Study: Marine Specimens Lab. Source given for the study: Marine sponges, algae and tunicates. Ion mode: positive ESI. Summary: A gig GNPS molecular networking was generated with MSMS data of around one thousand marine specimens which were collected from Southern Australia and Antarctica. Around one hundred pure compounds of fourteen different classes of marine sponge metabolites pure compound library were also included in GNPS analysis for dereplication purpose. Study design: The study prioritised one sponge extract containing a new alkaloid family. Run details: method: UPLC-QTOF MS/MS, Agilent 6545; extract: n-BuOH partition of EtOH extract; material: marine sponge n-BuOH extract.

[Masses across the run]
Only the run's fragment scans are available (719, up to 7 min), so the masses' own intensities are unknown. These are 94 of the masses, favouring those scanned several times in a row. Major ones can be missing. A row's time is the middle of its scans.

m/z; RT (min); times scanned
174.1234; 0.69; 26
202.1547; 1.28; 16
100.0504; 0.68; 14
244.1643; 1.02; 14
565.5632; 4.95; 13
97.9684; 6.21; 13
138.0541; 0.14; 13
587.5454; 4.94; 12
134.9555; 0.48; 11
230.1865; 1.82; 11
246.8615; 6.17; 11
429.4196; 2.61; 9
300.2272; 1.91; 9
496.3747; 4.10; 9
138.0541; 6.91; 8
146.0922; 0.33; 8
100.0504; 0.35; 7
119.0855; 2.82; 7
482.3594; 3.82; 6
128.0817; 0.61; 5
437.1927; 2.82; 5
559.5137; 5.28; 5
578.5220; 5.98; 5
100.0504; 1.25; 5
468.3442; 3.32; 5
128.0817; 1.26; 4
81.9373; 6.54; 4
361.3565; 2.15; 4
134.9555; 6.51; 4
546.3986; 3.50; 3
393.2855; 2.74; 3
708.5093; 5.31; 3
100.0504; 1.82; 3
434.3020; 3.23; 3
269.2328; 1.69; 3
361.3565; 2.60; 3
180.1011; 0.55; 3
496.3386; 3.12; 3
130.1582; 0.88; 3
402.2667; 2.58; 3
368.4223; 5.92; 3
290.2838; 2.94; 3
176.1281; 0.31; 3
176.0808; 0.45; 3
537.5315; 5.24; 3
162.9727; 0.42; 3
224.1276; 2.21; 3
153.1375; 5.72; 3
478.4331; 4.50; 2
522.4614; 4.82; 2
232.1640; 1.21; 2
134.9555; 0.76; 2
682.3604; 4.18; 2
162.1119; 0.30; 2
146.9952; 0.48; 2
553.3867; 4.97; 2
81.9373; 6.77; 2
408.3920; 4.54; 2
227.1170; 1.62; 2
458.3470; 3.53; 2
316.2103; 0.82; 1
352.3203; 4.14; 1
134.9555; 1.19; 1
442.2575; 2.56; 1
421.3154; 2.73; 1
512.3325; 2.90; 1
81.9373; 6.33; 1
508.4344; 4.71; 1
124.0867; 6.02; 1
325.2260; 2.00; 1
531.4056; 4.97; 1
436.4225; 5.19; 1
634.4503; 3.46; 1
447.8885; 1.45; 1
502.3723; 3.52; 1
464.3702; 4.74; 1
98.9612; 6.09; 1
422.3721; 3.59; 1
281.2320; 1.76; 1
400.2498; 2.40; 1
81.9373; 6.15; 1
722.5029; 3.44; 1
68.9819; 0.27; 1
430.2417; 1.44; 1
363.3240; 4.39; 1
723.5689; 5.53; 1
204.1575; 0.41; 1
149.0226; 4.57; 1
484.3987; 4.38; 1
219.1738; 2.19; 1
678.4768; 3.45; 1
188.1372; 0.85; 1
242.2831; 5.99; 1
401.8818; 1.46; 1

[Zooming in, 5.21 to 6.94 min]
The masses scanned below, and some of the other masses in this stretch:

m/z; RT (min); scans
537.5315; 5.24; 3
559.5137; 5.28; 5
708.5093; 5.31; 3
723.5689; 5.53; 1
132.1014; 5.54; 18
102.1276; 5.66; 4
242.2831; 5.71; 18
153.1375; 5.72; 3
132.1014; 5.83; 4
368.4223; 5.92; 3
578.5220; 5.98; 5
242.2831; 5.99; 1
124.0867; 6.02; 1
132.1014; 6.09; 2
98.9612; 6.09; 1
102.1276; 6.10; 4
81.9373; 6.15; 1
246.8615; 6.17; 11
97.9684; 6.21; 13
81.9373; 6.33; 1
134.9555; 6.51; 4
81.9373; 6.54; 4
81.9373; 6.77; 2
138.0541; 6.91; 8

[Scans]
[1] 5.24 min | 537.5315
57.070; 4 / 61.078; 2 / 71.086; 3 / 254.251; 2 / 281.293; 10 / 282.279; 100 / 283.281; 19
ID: Tentatively N-[2-(hexadecanoylamino)ethyl]hexadecanamide, CCCCCCCCCCCCCCCC(=O)NCCNC(=O)CCCCCCCCCCCCCCC or a related isomer (C34H68N2O2, [M+H]+).
Annotated peaks:
  282.279 = C18H36NO+
  281.293 = C18H37N2+

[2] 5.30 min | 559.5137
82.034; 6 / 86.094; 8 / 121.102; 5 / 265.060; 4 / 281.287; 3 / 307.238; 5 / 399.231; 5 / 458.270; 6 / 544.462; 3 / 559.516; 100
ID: Appears at about the same time as scan 1, and together they fit one molecule, C34H68N2O2, as [M+H]+ there and [M+Na]+ here. So this ion is probably C34H68N2NaO2+.

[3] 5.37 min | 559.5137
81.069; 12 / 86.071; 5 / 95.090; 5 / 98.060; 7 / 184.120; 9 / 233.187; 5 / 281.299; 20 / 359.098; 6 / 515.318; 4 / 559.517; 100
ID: Elutes with scan 1, and the two masses fit one molecule, C34H68N2O2, as [M+H]+ there and [M+Na]+ here. That would make the ion C34H68N2NaO2+.

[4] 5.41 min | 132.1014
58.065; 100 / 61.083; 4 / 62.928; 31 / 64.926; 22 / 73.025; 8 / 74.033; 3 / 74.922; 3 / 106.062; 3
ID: Composition C6H14NO2+; not identified further. A better scan would help confirm this.
Candidates, with the chance of each:
  (2-hydroxy-3-oxopropyl)-trimethylazanium, C[N+](C)(C)CC(O)C=O as [M]+: 0.12
  Beta-alanine betaine, C[N+](C)(C)CCC(=O)[O-] as [M]+: 0.11
  not listed: 0.77
Annotated peaks:
  58.065 = C3H8N+ (loss of C3H6O2)

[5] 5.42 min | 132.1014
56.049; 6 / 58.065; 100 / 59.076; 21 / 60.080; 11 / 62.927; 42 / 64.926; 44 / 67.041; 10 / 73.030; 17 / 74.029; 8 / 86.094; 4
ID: Composition C6H14NO2+; not identified further. Some main peaks are unassigned, so the spectrum may be mixed.

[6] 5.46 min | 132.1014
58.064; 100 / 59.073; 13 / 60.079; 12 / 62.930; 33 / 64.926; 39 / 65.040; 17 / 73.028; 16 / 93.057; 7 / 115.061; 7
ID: Composition C6H14NO2+; not identified further.
Candidates, with the chance of each:
  Beta-alanine betaine, C[N+](C)(C)CCC(=O)[O-] as [M]+: 0.26
  Alanine betaine, CC(C(=O)[O-])[N+](C)(C)C as [M+H]+: 0.06
  (3-hydroxy-2-oxopropyl)-trimethylazanium, C[N+](C)(C)CC(=O)CO as [M]+: 0.06
  (2-methoxy-2-oxoethyl)-trimethylazanium, COC(=O)C[N+](C)(C)C as [M]+: 0.04
  not listed: 0.58
Annotated peaks:
  73.028 = C3H5O2+ (loss of C3H9N)
  65.040 = C5H5+
  60.079 = C3H10N+ (loss of C3H4O2)
  58.064 = C3H8N+ (loss of C3H6O2)

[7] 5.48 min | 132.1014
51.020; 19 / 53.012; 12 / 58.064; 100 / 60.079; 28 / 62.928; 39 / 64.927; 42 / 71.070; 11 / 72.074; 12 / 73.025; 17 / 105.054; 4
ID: Composition C6H14NO2+; not identified further. A better scan would help confirm this. Some main peaks are unassigned, so the spectrum may be mixed.

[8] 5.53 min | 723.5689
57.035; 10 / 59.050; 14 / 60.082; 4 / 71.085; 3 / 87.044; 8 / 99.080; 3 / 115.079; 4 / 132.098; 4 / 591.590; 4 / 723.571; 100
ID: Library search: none. Formula: undetermined. By mass alone: 87.044 C4H7O2+, 71.085 C5H11+, 60.082 C3H10N+, 59.050 C3H7O+, 57.035 C3H5O+.

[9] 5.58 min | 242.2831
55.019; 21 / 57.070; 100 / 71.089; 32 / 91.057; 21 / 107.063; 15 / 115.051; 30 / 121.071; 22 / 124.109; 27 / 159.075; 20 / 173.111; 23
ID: Composition C16H36N+; not identified further. Some main peaks are unassigned, so the spectrum may be mixed.

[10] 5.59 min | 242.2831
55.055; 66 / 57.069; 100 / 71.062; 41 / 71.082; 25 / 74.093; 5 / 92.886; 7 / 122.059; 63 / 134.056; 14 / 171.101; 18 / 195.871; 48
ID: Composition C16H36N+; not identified further. Some main peaks are unassigned, so the spectrum may be mixed.

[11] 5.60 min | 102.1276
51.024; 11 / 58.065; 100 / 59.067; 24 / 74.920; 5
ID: [M+H]+ of C6H15N, probably Triethylamine, CCN(CC)CC. Likely class: Organonitrogen compounds.
Candidates for C6H15N [M+H]+, with the chance of each:
  Triethylamine, CCN(CC)CC: 0.75
  not listed: 0.25
Annotated peaks:
  58.065 = C3H8N+ (loss of C3H8)

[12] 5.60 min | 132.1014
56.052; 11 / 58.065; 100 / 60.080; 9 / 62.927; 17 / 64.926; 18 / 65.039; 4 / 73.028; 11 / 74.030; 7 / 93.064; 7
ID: Composition C6H14NO2+; not identified further.
Candidates, with the chance of each:
  Beta-alanine betaine, C[N+](C)(C)CCC(=O)[O-] as [M]+: 0.26
  Alanine betaine, CC(C(=O)[O-])[N+](C)(C)C as [M+H]+: 0.06
  (3-hydroxy-2-oxopropyl)-trimethylazanium, C[N+](C)(C)CC(=O)CO as [M]+: 0.06
  (2-methoxy-2-oxoethyl)-trimethylazanium, COC(=O)C[N+](C)(C)C as [M]+: 0.04
  not listed: 0.58
Annotated peaks:
  73.028 = C3H5O2+ (loss of C3H9N)
  65.039 = C5H5+
  60.080 = C3H10N+ (loss of C3H4O2)
  58.065 = C3H8N+ (loss of C3H6O2)

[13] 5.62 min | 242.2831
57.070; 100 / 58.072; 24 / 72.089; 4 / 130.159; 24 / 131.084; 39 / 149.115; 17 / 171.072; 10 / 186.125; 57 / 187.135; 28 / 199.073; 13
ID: Composition C16H36N+; not identified further. Some main peaks are unassigned, so the spectrum may be mixed.

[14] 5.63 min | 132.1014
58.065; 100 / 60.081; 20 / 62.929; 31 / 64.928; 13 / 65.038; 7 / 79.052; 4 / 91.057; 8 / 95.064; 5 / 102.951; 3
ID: Composition C6H14NO2+; not identified further. A better scan would help confirm this.
Candidates, with the chance of each:
  Beta-alanine betaine, C[N+](C)(C)CCC(=O)[O-] as [M]+: 0.23
  Alanine betaine, CC(C(=O)[O-])[N+](C)(C)C as [M+H]+: 0.06
  (3-hydroxy-2-oxopropyl)-trimethylazanium, C[N+](C)(C)CC(=O)CO as [M]+: 0.05
  (2-methoxy-2-oxoethyl)-trimethylazanium, COC(=O)C[N+](C)(C)C as [M]+: 0.04
  not listed: 0.62
Annotated peaks:
  65.038 = C5H5+
  60.081 = C3H10N+ (loss of C3H4O2)
  58.065 = C3H8N+ (loss of C3H6O2)

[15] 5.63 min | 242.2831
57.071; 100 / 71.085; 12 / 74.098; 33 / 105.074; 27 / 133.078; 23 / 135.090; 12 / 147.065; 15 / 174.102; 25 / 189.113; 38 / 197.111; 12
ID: Composition C16H36N+; not identified further. Some main peaks are unassigned, so the spectrum may be mixed.

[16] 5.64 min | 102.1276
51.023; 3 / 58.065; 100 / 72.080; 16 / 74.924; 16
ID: C6H16N+; most likely C6H15N as [M+H]+. No structure assigned.
Candidates for C6H15N [M+H]+, with the chance of each:
  Triethylamine, CCN(CC)CC: 0.35
  hexylamine, CCCCCCN: 0.06
  N,N-dimethylbutylamine, CCCCN(C)C: 0.04
  not listed: 0.55
Annotated peaks:
  72.080 = C4H10N+ (loss of C2H6)
  58.065 = C3H8N+ (loss of C3H8)

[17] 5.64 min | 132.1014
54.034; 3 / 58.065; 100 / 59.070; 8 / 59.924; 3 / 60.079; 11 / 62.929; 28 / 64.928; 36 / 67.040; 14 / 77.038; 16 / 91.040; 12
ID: Composition C6H14NO2+; not identified further. A better scan would help confirm this. Some main peaks are unassigned, so the spectrum may be mixed.

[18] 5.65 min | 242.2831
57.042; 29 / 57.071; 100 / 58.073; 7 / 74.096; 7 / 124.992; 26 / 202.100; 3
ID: Composition C16H36N+; not identified further. A better scan would help confirm this. Some main peaks are unassigned, so the spectrum may be mixed.

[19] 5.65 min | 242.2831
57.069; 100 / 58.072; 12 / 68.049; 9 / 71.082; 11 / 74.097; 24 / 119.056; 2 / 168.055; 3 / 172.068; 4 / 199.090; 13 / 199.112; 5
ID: Composition C16H36N+; not identified further.
Annotated peaks:
  74.097 = C4H12N+
  57.069 = C4H9+

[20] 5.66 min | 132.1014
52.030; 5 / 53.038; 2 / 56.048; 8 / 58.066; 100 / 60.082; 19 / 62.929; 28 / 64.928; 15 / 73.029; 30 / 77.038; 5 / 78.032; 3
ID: Composition C6H14NO2+; not identified further.
Candidates, with the chance of each:
  Beta-alanine betaine, C[N+](C)(C)CCC(=O)[O-] as [M]+: 0.26
  Alanine betaine, CC(C(=O)[O-])[N+](C)(C)C as [M+H]+: 0.06
  (3-hydroxy-2-oxopropyl)-trimethylazanium, C[N+](C)(C)CC(=O)CO as [M]+: 0.06
  (2-methoxy-2-oxoethyl)-trimethylazanium, COC(=O)C[N+](C)(C)C as [M]+: 0.04
  not listed: 0.58
Annotated peaks:
  73.029 = C3H5O2+ (loss of C3H9N)
  60.082 = C3H10N+ (loss of C3H4O2)
  58.066 = C3H8N+ (loss of C3H6O2)
  56.048 = C3H6N+ (loss of C3H8O2)

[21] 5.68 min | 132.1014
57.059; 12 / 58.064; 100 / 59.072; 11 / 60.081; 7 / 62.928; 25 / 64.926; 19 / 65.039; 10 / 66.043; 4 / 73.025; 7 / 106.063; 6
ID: Composition C6H14NO2+; not identified further.
Candidates, with the chance of each:
  Beta-alanine betaine, C[N+](C)(C)CCC(=O)[O-] as [M]+: 0.26
  Alanine betaine, CC(C(=O)[O-])[N+](C)(C)C as [M+H]+: 0.06
  (3-hydroxy-2-oxopropyl)-trimethylazanium, C[N+](C)(C)CC(=O)CO as [M]+: 0.06
  (2-methoxy-2-oxoethyl)-trimethylazanium, COC(=O)C[N+](C)(C)C as [M]+: 0.04
  not listed: 0.58
Annotated peaks:
  65.039 = C5H5+
  60.081 = C3H10N+ (loss of C3H4O2)
  58.064 = C3H8N+ (loss of C3H6O2)

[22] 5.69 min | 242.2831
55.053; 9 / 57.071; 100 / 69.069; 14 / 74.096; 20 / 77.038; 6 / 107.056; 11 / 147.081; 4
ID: Composition C16H36N+; not identified further. Likely class: Organonitrogen compounds.
Annotated peaks:
  74.096 = C4H12N+
  69.069 = C5H9+
  57.071 = C4H9+
  55.053 = C4H7+

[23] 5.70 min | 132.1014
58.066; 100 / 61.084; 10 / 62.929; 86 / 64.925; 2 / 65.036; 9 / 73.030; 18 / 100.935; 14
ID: Composition C6H14NO2+; not identified further.
Candidates, with the chance of each:
  Beta-alanine betaine, C[N+](C)(C)CCC(=O)[O-] as [M]+: 0.26
  Alanine betaine, CC(C(=O)[O-])[N+](C)(C)C as [M+H]+: 0.06
  (3-hydroxy-2-oxopropyl)-trimethylazanium, C[N+](C)(C)CC(=O)CO as [M]+: 0.06
  (2-methoxy-2-oxoethyl)-trimethylazanium, COC(=O)C[N+](C)(C)C as [M]+: 0.04
  not listed: 0.58
Annotated peaks:
  73.030 = C3H5O2+ (loss of C3H9N)
  58.066 = C3H8N+ (loss of C3H6O2)

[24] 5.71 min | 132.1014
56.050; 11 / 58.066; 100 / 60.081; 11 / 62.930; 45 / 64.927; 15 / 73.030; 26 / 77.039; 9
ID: Composition C6H14NO2+; not identified further.
Candidates, with the chance of each:
  Beta-alanine betaine, C[N+](C)(C)CCC(=O)[O-] as [M]+: 0.26
  Alanine betaine, CC(C(=O)[O-])[N+](C)(C)C as [M+H]+: 0.06
  (3-hydroxy-2-oxopropyl)-trimethylazanium, C[N+](C)(C)CC(=O)CO as [M]+: 0.06
  (2-methoxy-2-oxoethyl)-trimethylazanium, COC(=O)C[N+](C)(C)C as [M]+: 0.04
  not listed: 0.58
Annotated peaks:
  60.081 = C3H10N+ (loss of C3H4O2)
  58.066 = C3H8N+ (loss of C3H6O2)
  56.050 = C3H6N+ (loss of C3H8O2)

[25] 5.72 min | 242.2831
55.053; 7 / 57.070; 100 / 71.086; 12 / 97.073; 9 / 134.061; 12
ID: Composition C16H36N+; not identified further. Likely class: Organonitrogen compounds.
Annotated peaks:
  71.086 = C5H11+
  57.070 = C4H9+

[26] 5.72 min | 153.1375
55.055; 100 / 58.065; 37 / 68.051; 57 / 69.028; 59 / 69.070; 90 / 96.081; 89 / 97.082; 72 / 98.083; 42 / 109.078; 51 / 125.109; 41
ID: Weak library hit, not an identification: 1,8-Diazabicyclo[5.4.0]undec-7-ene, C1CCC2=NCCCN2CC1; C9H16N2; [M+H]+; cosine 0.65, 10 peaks. Candidate ion formulas, none certain: C9H17N2+, score 0.38. By mass alone: 96.081 C6H10N+, 69.070 C5H9+, 58.065 C3H8N+, 55.055 C4H7+.

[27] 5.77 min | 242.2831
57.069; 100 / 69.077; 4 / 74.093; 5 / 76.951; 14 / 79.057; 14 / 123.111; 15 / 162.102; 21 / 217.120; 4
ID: Composition C16H36N+; not identified further.
Annotated peaks:
  57.069 = C4H9+

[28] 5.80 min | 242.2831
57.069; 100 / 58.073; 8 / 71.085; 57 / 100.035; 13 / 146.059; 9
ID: Composition C16H36N+; not identified further. Likely class: Organonitrogen compounds.
Annotated peaks:
  71.085 = C5H11+
  57.069 = C4H9+

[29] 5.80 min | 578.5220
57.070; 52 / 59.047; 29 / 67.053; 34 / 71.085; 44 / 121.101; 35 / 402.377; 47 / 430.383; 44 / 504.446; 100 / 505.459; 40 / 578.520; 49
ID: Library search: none. Formula: undetermined. By mass alone: 71.085 C5H11+, 57.070 C4H9+.

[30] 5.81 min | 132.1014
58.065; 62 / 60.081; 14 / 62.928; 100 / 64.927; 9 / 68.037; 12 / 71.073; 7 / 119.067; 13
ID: Composition C6H14NO2+; not identified further. Some main peaks are unassigned, so the spectrum may be mixed.

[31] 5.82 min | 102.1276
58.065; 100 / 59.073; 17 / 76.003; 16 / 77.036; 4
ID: C6H16N+; most likely C6H15N as [M+H]+. No structure assigned.
Candidates for C6H15N [M+H]+, with the chance of each:
  Triethylamine, CCN(CC)CC: 0.37
  Dipropylamine, CCCNCCC: 0.09
  1,3-Dimethylbutylamine, CC(C)CC(C)N: 0.08
  not listed: 0.46
Annotated peaks:
  58.065 = C3H8N+ (loss of C3H8)

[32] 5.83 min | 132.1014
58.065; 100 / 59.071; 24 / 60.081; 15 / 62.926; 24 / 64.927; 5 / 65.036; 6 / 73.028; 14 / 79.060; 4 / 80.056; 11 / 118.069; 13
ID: Composition C6H14NO2+; not identified further.
Candidates, with the chance of each:
  Beta-alanine betaine, C[N+](C)(C)CCC(=O)[O-] as [M]+: 0.26
  Alanine betaine, CC(C(=O)[O-])[N+](C)(C)C as [M+H]+: 0.06
  (3-hydroxy-2-oxopropyl)-trimethylazanium, C[N+](C)(C)CC(=O)CO as [M]+: 0.06
  (2-methoxy-2-oxoethyl)-trimethylazanium, COC(=O)C[N+](C)(C)C as [M]+: 0.04
  not listed: 0.58
Annotated peaks:
  73.028 = C3H5O2+ (loss of C3H9N)
  60.081 = C3H10N+ (loss of C3H4O2)
  58.065 = C3H8N+ (loss of C3H6O2)

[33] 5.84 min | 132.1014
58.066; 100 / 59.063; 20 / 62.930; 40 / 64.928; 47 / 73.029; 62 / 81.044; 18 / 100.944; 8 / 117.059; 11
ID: Composition C6H14NO2+; not identified further.
Candidates, with the chance of each:
  Beta-alanine betaine, C[N+](C)(C)CCC(=O)[O-] as [M]+: 0.26
  Alanine betaine, CC(C(=O)[O-])[N+](C)(C)C as [M+H]+: 0.06
  (3-hydroxy-2-oxopropyl)-trimethylazanium, C[N+](C)(C)CC(=O)CO as [M]+: 0.06
  (2-methoxy-2-oxoethyl)-trimethylazanium, COC(=O)C[N+](C)(C)C as [M]+: 0.04
  not listed: 0.58
Annotated peaks:
  73.029 = C3H5O2+ (loss of C3H9N)
  58.066 = C3H8N+ (loss of C3H6O2)

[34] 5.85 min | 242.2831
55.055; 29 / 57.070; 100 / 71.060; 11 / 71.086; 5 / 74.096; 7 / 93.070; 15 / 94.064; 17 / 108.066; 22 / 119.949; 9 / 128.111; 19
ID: Composition C16H36N+; not identified further.
Annotated peaks:
  74.096 = C4H12N+
  71.086 = C5H11+
  57.070 = C4H9+
  55.055 = C4H7+

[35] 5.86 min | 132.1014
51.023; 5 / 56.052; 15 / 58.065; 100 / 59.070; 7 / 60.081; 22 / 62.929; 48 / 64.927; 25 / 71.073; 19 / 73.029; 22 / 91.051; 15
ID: Composition C6H14NO2+; not identified further.
Candidates, with the chance of each:
  Beta-alanine betaine, C[N+](C)(C)CCC(=O)[O-] as [M]+: 0.26
  Alanine betaine, CC(C(=O)[O-])[N+](C)(C)C as [M+H]+: 0.06
  (3-hydroxy-2-oxopropyl)-trimethylazanium, C[N+](C)(C)CC(=O)CO as [M]+: 0.06
  (2-methoxy-2-oxoethyl)-trimethylazanium, COC(=O)C[N+](C)(C)C as [M]+: 0.04
  not listed: 0.58
Annotated peaks:
  73.029 = C3H5O2+ (loss of C3H9N)
  60.081 = C3H10N+ (loss of C3H4O2)
  58.065 = C3H8N+ (loss of C3H6O2)
  51.023 = C4H3+

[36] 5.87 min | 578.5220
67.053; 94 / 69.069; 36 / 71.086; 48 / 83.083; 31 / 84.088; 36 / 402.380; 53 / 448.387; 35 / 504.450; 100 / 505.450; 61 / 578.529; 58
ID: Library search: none. Candidate ion formulas, none certain: C35H68N3O3+, score 0.20. By mass alone: 71.086 C5H11+, 69.069 C5H9+.

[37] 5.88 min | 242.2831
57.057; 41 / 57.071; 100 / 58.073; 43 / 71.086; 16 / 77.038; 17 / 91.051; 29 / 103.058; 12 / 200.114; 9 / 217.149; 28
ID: Composition C16H36N+; not identified further.

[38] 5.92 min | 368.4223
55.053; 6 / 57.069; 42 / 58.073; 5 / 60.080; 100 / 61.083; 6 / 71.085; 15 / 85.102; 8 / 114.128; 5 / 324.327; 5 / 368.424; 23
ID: Likely docosyl(trimethyl)azanium, CCCCCCCCCCCCCCCCCCCCCC[N+](C)(C)C or a close isomer (C25H54N, [M]+). Likely class: Organonitrogen compounds.
Annotated peaks:
  368.424 = C25H54N+ precursor
  114.128 = C7H16N+
  85.102 = C6H13+
  71.085 = C5H11+
  60.080 = C3H10N+
  57.069 = C4H9+
  55.053 = C4H7+

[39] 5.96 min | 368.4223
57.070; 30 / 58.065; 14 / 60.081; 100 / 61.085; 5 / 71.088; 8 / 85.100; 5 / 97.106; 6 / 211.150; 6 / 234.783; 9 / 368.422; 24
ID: Tentatively docosyl(trimethyl)azanium, CCCCCCCCCCCCCCCCCCCCCC[N+](C)(C)C or a related isomer (C25H54N, [M]+). Likely class: Organonitrogen compounds. A better scan would help confirm this.
Annotated peaks:
  368.422 = C25H54N+ precursor
  60.081 = C3H10N+
  58.065 = C3H8N+
  57.070 = C4H9+

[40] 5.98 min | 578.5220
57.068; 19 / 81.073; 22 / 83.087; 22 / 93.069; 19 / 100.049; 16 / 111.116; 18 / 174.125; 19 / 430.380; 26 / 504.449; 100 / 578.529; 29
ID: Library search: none. Candidate ion formulas, none certain: C35H68N3O3+, score 0.22. By mass alone: 111.116 C8H15+, 57.068 C4H9+.

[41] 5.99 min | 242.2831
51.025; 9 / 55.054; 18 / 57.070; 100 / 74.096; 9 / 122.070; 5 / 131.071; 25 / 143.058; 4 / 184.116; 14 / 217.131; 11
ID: Composition C16H36N+; not identified further.
Annotated peaks:
  74.096 = C4H12N+
  57.070 = C4H9+
  55.054 = C4H7+

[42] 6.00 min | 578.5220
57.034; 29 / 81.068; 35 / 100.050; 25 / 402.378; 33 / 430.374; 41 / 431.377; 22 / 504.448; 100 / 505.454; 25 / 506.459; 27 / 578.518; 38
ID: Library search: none. Formula: undetermined. By mass alone: 57.034 C3H5O+.

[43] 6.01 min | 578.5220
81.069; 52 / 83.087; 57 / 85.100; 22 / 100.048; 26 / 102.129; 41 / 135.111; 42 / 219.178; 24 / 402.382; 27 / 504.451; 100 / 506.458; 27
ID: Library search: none. Formula: undetermined. By mass alone: 135.111 C5H15N2O2+, 85.100 C6H13+.

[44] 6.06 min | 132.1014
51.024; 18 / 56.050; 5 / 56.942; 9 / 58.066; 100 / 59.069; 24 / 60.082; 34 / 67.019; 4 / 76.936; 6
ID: Composition C6H14NO2+; not identified further. A better scan would help confirm this.
Candidates, with the chance of each:
  Alanine betaine, CC(C(=O)[O-])[N+](C)(C)C as [M+H]+: 0.26
  (2-methoxy-2-oxoethyl)-trimethylazanium, COC(=O)C[N+](C)(C)C as [M]+: 0.05
  Beta-alanine betaine, C[N+](C)(C)CCC(=O)[O-] as [M+H]+: 0.04
  (3-hydroxy-2-oxopropyl)-trimethylazanium, C[N+](C)(C)CC(=O)CO as [M]+: 0.03
  not listed: 0.62
Annotated peaks:
  67.019 = C4H3O+
  60.082 = C3H10N+ (loss of C3H4O2)
  58.066 = C3H8N+ (loss of C3H6O2)
  56.050 = C3H6N+ (loss of C3H8O2)
  51.024 = C4H3+

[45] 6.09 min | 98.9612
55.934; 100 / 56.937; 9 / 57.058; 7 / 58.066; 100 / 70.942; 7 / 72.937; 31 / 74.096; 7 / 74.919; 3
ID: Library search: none. Formula: undetermined.

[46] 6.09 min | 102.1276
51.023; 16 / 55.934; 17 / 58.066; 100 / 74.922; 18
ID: C6H16N+; most likely C6H15N as [M+H]+. No structure assigned.
Candidates for C6H15N [M+H]+, with the chance of each:
  Triethylamine, CCN(CC)CC: 0.38
  1,3-Dimethylbutylamine, CC(C)CC(C)N: 0.11
  Dipropylamine, CCCNCCC: 0.10
  N,N-dimethylbutylamine, CCCCN(C)C: 0.06
  not listed: 0.35
Annotated peaks:
  58.066 = C3H8N+ (loss of C3H8)

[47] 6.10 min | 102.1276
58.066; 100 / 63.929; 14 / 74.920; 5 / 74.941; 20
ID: C6H16N+; most likely C6H15N as [M+H]+. No structure assigned.
Candidates for C6H15N [M+H]+, with the chance of each:
  Triethylamine, CCN(CC)CC: 0.38
  1,3-Dimethylbutylamine, CC(C)CC(C)N: 0.11
  Dipropylamine, CCCNCCC: 0.11
  not listed: 0.40
Annotated peaks:
  58.066 = C3H8N+ (loss of C3H8)

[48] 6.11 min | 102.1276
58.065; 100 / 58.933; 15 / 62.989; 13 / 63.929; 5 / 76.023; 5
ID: C6H16N+; most likely C6H15N as [M+H]+. No structure assigned. Likely class: Organonitrogen compounds.
Candidates for C6H15N [M+H]+, with the chance of each:
  Triethylamine, CCN(CC)CC: 0.38
  Dipropylamine, CCCNCCC: 0.11
  1,3-Dimethylbutylamine, CC(C)CC(C)N: 0.10
  not listed: 0.41
Annotated peaks:
  58.065 = C3H8N+ (loss of C3H8)

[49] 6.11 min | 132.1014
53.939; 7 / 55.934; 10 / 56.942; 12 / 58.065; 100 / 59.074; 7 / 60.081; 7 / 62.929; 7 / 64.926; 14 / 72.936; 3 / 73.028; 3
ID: C6H14NO2+; most likely C6H13NO2 as [M+H]+. No structure assigned. Likely class: Carboxylic acids and derivatives.
Annotated peaks:
  60.081 = C3H10N+ (loss of C3H4O2)
  58.065 = C3H8N+ (loss of C3H6O2)

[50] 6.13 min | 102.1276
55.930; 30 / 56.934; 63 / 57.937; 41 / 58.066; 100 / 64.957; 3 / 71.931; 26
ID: C6H16N+; most likely C6H15N as [M+H]+. No structure assigned. Some main peaks are unassigned, so the spectrum may be mixed.

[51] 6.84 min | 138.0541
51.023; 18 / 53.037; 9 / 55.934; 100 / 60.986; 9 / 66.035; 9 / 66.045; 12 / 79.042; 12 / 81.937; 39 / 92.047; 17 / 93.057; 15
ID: Composition C7H8NO2+; not identified further. A better scan would help confirm this. Some main peaks are unassigned, so the spectrum may be mixed.

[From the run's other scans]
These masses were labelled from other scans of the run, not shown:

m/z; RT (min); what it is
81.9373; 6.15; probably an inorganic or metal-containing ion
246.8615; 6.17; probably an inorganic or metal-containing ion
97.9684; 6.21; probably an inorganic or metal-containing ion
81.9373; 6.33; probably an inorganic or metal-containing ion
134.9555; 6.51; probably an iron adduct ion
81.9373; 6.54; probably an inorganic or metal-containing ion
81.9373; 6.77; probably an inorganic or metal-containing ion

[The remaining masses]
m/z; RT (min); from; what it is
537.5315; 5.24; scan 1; tentatively N-[2-(hexadecanoylamino)ethyl]hexadecanamide or an isomer, C34H68N2O2 [M+H]+, usually a lab contaminant
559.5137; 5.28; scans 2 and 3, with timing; probably [M+Na]+ of the molecule that gives 537.5315 (tentatively N-[2-(hexadecanoylamino)ethyl]hexadecanamide or an isomer), usually a lab contaminant
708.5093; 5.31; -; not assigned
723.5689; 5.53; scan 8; not assigned
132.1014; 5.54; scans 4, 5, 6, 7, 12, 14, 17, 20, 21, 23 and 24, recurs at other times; probably C6H14NO2+ (perhaps background, or a peak's tail)
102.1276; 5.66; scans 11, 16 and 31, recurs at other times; likely Triethylamine, C6H15N [M+H]+, usually a lab contaminant (perhaps background, or a peak's tail)
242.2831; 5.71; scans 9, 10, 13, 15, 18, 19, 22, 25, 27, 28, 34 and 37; probably C16H36N+ (the spectrum may be mixed)
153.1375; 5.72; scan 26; not assigned
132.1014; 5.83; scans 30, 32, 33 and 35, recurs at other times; probably C6H14NO2+ (the spectrum may be mixed) (perhaps background, or a peak's tail)
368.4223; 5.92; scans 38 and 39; likely docosyl(trimethyl)azanium or an isomer, C25H54N [M]+, usually a lab contaminant
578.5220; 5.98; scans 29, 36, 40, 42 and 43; not assigned
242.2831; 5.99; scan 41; C16H36N+
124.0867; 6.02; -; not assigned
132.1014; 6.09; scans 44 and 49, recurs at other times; probably C6H13NO2 [M+H]+ (perhaps background, or a peak's tail)
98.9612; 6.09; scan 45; not assigned
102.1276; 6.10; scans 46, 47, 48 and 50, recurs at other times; probably C6H15N [M+H]+ (perhaps background, or a peak's tail)
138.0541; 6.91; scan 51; probably C7H8NO2+ (the spectrum may be mixed)

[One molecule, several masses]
- At 5.24 min, 2 masses probably come from one molecule, tentatively N-[2-(hexadecanoylamino)ethyl]hexadecanamide or an isomer (C34H68N2O2), usually a lab contaminant: 537.5315 [M+H]+ and 559.5137 [M+Na]+.